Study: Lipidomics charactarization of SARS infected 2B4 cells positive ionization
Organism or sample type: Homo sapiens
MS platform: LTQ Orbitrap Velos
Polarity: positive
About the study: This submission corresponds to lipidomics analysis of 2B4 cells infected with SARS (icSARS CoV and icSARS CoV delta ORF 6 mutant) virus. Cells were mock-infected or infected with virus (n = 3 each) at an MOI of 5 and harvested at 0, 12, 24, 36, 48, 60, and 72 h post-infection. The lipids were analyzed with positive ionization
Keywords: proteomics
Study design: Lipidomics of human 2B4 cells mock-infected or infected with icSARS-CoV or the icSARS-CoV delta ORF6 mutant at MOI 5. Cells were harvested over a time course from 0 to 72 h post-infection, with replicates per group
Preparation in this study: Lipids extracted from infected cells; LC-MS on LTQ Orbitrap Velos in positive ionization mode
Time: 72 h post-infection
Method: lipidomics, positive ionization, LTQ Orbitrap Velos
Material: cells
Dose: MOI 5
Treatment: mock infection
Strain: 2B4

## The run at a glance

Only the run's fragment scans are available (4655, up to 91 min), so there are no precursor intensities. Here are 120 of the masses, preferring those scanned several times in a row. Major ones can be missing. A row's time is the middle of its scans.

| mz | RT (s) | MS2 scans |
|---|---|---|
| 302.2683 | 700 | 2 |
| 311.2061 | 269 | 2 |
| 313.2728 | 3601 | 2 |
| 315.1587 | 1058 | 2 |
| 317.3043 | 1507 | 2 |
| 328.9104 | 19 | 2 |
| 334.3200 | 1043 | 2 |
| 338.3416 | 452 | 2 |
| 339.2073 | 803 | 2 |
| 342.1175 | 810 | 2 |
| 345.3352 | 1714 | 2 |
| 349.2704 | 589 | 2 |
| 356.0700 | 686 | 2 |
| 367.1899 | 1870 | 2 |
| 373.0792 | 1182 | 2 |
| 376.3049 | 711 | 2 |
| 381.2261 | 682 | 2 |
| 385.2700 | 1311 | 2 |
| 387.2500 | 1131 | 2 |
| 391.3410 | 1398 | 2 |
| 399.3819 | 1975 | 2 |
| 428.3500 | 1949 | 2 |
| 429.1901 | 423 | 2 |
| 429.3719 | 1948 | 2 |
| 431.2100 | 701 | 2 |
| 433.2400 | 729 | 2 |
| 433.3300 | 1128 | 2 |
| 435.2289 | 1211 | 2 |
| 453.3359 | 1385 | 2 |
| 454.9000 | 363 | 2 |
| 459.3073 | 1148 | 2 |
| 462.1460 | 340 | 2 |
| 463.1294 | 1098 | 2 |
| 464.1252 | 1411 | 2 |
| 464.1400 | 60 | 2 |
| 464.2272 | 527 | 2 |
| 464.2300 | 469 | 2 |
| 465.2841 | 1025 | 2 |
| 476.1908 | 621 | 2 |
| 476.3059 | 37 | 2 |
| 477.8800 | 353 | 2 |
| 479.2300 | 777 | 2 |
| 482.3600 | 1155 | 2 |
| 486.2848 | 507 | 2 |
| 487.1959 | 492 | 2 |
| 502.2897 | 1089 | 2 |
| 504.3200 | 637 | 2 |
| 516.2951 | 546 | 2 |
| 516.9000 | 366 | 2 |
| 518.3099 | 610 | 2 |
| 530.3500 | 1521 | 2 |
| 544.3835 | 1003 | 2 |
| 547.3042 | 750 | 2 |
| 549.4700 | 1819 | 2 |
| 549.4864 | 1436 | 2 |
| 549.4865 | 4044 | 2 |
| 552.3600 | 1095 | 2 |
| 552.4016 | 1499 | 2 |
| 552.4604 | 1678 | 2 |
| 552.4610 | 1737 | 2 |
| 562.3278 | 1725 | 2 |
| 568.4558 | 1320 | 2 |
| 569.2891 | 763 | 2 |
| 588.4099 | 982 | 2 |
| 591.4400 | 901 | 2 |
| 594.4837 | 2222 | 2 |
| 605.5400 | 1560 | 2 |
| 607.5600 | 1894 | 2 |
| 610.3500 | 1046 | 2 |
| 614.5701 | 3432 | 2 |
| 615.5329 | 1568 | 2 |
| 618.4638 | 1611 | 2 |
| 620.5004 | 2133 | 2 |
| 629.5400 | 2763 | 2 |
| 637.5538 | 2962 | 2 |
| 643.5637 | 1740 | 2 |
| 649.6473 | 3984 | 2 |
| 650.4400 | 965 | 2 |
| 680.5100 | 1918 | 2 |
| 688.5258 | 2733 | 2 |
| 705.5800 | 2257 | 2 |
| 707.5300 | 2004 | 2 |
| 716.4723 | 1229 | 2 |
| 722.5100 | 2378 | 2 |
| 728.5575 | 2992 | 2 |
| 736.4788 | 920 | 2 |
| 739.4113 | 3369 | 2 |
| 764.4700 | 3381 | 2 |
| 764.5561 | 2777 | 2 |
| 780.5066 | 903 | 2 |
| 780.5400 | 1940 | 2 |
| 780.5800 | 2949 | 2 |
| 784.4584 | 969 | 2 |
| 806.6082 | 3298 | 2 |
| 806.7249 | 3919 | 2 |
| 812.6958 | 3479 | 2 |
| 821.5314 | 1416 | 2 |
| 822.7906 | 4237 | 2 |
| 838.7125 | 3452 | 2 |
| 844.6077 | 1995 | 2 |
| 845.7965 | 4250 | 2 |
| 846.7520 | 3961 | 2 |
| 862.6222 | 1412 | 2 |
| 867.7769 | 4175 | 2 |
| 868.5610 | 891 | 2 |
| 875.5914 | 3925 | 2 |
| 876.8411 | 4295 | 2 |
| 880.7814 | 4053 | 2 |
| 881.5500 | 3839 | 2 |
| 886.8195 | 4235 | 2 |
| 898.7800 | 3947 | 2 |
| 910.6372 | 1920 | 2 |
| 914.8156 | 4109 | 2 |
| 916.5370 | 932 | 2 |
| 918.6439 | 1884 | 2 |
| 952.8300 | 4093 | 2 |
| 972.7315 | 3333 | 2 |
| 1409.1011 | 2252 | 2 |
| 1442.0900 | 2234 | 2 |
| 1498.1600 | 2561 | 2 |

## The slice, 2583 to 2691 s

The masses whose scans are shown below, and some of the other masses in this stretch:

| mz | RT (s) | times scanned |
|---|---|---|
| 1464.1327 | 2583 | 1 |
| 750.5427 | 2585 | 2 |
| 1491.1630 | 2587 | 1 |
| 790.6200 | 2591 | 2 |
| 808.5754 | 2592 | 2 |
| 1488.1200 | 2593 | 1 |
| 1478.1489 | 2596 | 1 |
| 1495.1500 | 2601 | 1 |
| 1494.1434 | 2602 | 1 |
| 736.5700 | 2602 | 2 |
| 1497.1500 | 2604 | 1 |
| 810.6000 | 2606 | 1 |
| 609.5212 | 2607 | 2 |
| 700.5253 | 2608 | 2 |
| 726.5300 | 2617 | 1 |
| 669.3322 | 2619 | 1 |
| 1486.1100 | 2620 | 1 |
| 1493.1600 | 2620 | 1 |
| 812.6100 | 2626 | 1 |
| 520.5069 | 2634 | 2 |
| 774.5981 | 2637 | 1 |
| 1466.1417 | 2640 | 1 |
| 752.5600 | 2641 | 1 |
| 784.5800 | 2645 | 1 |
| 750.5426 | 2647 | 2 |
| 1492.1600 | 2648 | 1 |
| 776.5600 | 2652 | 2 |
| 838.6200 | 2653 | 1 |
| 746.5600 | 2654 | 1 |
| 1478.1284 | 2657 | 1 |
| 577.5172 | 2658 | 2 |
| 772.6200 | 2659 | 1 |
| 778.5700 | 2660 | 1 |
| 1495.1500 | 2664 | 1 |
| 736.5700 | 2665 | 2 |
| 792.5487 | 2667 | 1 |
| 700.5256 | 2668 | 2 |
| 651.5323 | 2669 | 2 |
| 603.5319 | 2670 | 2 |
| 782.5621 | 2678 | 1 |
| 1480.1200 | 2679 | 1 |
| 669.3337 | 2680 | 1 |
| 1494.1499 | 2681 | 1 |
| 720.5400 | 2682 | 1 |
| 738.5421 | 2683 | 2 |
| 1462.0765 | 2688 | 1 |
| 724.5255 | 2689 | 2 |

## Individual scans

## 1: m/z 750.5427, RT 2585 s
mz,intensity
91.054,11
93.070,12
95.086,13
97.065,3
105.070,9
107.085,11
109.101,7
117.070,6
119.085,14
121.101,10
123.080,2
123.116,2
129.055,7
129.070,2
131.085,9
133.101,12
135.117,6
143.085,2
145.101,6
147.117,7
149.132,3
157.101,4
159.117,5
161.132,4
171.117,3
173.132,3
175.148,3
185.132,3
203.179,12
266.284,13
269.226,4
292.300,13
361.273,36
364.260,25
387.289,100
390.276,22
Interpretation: Fragments: 387.289 C25H39O3+, 361.273 C23H37O3+. Composition C43H77NO7P+; not identified further. (p = 1.00) Class: Glycerophospholipids.

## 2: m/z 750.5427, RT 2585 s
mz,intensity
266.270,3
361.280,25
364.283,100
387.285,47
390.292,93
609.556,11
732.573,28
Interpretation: Composition C43H77NO7P+; not identified further. This scan alone may not settle the call.

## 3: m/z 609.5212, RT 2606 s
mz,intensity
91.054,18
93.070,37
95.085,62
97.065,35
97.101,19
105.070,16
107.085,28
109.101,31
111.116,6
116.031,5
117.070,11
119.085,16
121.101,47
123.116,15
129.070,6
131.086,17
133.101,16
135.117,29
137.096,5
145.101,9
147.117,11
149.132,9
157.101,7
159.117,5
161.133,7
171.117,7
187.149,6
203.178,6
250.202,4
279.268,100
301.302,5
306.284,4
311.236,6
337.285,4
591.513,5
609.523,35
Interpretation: Tentative formulas, best first: C41H69O3+ 0.74; C36H69N2O5+ 0.23. The first would be C41H68O3 as [M+H]+. Under C41H69O3+: peaks explained: 279.268 C19H35O+, 121.101 C9H13+, 95.085 C7H11+, 93.070 C7H9+. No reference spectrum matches.

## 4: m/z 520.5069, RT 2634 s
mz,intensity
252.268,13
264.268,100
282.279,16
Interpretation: Fragments: 282.279 C18H36NO+, 264.268 C18H34N+, 252.268 C17H34N+. Cer 18:1;O2/16:0, C34H67NO3, [M+H-H2O]+; ceramide by its class-specific fragments.

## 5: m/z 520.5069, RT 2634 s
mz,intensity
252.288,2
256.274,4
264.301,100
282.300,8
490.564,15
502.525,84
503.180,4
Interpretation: Composition C34H66NO2+; not identified further. This scan alone may not settle the call. Much of the strong signal is not assigned to this ion.

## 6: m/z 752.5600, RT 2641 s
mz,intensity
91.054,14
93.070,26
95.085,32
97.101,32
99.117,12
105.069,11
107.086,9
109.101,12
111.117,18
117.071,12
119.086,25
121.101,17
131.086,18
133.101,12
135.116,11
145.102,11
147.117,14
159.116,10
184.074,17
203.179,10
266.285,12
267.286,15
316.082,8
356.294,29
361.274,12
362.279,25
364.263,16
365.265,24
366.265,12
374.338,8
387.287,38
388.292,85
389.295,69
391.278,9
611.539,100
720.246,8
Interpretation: Peaks explained: 611.539 C41H71O3+, 387.287 C25H39O3+, 356.294 C24H38NO+, 97.101 C7H13+, 95.085 C7H11+, 93.070 C7H9+. Best ion formula, uncertain: C43H79NO7P+. (p = 0.80) Class: Glycerophospholipids.

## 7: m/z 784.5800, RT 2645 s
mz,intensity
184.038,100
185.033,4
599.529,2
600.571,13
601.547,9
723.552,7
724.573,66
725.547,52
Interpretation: Best ion formula, uncertain: C44H83NO8P+. This scan alone may not settle the call. (p = 0.72)

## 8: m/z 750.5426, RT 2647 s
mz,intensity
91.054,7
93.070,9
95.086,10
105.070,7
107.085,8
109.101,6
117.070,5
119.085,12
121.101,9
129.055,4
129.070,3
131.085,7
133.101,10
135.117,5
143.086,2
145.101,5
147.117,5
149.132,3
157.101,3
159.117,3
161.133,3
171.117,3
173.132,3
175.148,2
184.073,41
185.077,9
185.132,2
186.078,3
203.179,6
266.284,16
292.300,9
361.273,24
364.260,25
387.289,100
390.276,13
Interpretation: Assigned product ions: 387.289 C25H39O3+, 184.073 C5H15NO4P+. Composition C43H77NO7P+; not identified further. (p = 1.00) Class: Glycerophospholipids.

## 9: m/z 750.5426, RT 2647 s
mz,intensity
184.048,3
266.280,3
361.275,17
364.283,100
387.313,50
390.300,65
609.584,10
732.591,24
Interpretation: Best ion formula, uncertain: C43H77NO7P+. (p = 0.90) Class: Glycerophospholipids. This scan alone may not settle the call.

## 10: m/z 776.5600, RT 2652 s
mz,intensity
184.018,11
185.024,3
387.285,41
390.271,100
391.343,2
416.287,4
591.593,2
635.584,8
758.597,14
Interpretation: Best ion formula, uncertain: C45H79NO7P+. This scan alone may not settle the call.

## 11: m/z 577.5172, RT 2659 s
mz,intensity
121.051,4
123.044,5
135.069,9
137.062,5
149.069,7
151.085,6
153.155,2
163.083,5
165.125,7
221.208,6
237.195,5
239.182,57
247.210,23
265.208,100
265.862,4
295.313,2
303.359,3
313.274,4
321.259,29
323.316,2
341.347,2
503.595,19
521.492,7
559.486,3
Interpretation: Composition C37H69O4+; not identified further. This scan alone may not settle the call.

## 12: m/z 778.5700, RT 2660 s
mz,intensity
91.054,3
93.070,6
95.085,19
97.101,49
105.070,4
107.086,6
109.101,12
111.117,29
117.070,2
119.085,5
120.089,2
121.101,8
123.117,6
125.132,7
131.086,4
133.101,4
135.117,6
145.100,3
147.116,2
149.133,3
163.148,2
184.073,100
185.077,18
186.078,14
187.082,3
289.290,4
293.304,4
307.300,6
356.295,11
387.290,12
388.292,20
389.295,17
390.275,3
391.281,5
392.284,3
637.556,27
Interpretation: Assigned product ions: 184.073 C5H15NO4P+, 111.117 C8H15+, 97.101 C7H13+, 95.085 C7H11+. Best ion formula, uncertain: C45H81NO7P+. (p = 0.74) Class: Glycerophospholipids.

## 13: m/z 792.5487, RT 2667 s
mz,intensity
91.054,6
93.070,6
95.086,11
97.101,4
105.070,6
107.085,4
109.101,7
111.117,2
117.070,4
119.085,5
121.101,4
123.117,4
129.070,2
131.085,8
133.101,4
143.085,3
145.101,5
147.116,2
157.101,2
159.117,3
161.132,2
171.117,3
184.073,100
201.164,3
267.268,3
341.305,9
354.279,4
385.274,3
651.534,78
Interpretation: Precursor loses C2H8NO4P to 651.534. Best ion formula, uncertain: C45H79NO8P+. (p = 0.82) Class: Glycerophospholipids. This scan alone may not settle the call.

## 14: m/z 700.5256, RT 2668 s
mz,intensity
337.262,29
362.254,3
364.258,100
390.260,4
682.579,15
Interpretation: Best ion formula, uncertain: C39H75NO7P+. This scan alone may not settle the call.

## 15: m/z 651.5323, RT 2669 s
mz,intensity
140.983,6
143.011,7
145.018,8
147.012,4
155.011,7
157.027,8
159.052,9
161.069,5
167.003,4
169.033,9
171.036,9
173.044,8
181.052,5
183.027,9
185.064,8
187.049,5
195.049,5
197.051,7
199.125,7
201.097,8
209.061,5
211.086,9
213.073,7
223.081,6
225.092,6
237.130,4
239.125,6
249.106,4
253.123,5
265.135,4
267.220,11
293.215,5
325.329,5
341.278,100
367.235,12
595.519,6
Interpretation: Composition C43H71O4+; not identified further. This scan alone may not settle the call. Much of the strong signal is not assigned to this ion.

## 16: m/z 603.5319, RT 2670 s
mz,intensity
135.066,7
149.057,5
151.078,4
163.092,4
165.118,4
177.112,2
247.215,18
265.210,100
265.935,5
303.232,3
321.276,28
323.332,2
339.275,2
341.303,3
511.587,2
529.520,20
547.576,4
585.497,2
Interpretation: Composition C39H71O4+; not identified further. This scan alone may not settle the call. Much of the strong signal is not assigned to this ion.

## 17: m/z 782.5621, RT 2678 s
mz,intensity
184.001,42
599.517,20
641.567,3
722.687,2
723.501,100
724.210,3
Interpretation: Best ion formula, uncertain: C42H82NNaO8P+. Much of the strong signal is not assigned to this ion.

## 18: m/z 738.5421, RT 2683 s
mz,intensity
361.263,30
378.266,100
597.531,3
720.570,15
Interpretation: Best ion formula, uncertain: C42H77NO7P+. (p = 0.84) Class: Glycerophospholipids. This scan alone may not settle the call.

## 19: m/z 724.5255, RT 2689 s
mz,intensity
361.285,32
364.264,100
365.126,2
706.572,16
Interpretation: Fragment formulas: 364.264 C25H34NO+, 361.285 C20H42O3P+. Best ion formula, uncertain: C41H75NO7P+. (p = 0.83) Class: Glycerophospholipids.

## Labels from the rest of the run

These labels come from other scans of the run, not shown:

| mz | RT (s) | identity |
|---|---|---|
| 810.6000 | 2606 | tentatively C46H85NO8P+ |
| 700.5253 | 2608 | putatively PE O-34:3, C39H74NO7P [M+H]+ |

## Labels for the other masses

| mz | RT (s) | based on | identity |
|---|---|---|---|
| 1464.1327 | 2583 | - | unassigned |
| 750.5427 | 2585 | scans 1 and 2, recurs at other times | C43H77NO7P+ (perhaps background, or a peak's tail) |
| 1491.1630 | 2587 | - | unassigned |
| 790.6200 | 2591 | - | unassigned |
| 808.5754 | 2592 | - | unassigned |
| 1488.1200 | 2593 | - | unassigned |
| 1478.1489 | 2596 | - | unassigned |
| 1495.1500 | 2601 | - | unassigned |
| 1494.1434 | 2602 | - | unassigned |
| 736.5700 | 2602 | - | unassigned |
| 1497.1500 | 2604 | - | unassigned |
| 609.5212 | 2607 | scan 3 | unassigned |
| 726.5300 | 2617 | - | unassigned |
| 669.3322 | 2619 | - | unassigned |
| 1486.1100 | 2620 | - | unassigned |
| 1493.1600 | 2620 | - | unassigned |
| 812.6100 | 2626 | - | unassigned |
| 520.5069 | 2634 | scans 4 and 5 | Cer 18:1;O2/16:0, C34H67NO3 [M+H-H2O]+ |
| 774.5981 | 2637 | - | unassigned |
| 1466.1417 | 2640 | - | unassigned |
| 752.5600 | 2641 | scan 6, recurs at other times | tentatively C43H79NO7P+ (perhaps background, or a peak's tail) |
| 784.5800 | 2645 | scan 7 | tentatively C44H83NO8P+ |
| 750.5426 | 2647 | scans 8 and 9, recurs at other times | C43H77NO7P+ (perhaps background, or a peak's tail) |
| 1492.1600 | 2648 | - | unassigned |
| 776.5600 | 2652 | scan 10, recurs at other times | tentatively C45H79NO7P+ (perhaps background, or a peak's tail) |
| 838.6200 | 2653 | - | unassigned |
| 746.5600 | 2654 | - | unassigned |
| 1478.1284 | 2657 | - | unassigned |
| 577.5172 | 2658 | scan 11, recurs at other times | probably C37H69O4+ (perhaps background, or a peak's tail) |
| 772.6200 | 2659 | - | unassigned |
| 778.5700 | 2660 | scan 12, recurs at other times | tentatively C45H81NO7P+ (perhaps background, or a peak's tail) |
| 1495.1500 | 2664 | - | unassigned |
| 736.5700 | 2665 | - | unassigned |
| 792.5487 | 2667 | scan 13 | tentatively C45H79NO8P+ |
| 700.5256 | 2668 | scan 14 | tentatively C39H75NO7P+ |
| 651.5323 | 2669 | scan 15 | probably C43H71O4+ (the spectrum may be mixed) |
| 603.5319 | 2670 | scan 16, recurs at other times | probably C39H71O4+ (the spectrum may be mixed) (perhaps background, or a peak's tail) |
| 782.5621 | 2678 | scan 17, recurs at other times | tentatively C42H82NNaO8P+ (the spectrum may be mixed) (perhaps background, or a peak's tail) |
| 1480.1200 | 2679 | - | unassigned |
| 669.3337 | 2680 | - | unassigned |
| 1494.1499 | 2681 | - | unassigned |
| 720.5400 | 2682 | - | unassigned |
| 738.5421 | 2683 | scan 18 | tentatively C42H77NO7P+ |
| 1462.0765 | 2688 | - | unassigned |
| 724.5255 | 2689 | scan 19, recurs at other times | tentatively C41H75NO7P+ (perhaps background, or a peak's tail) |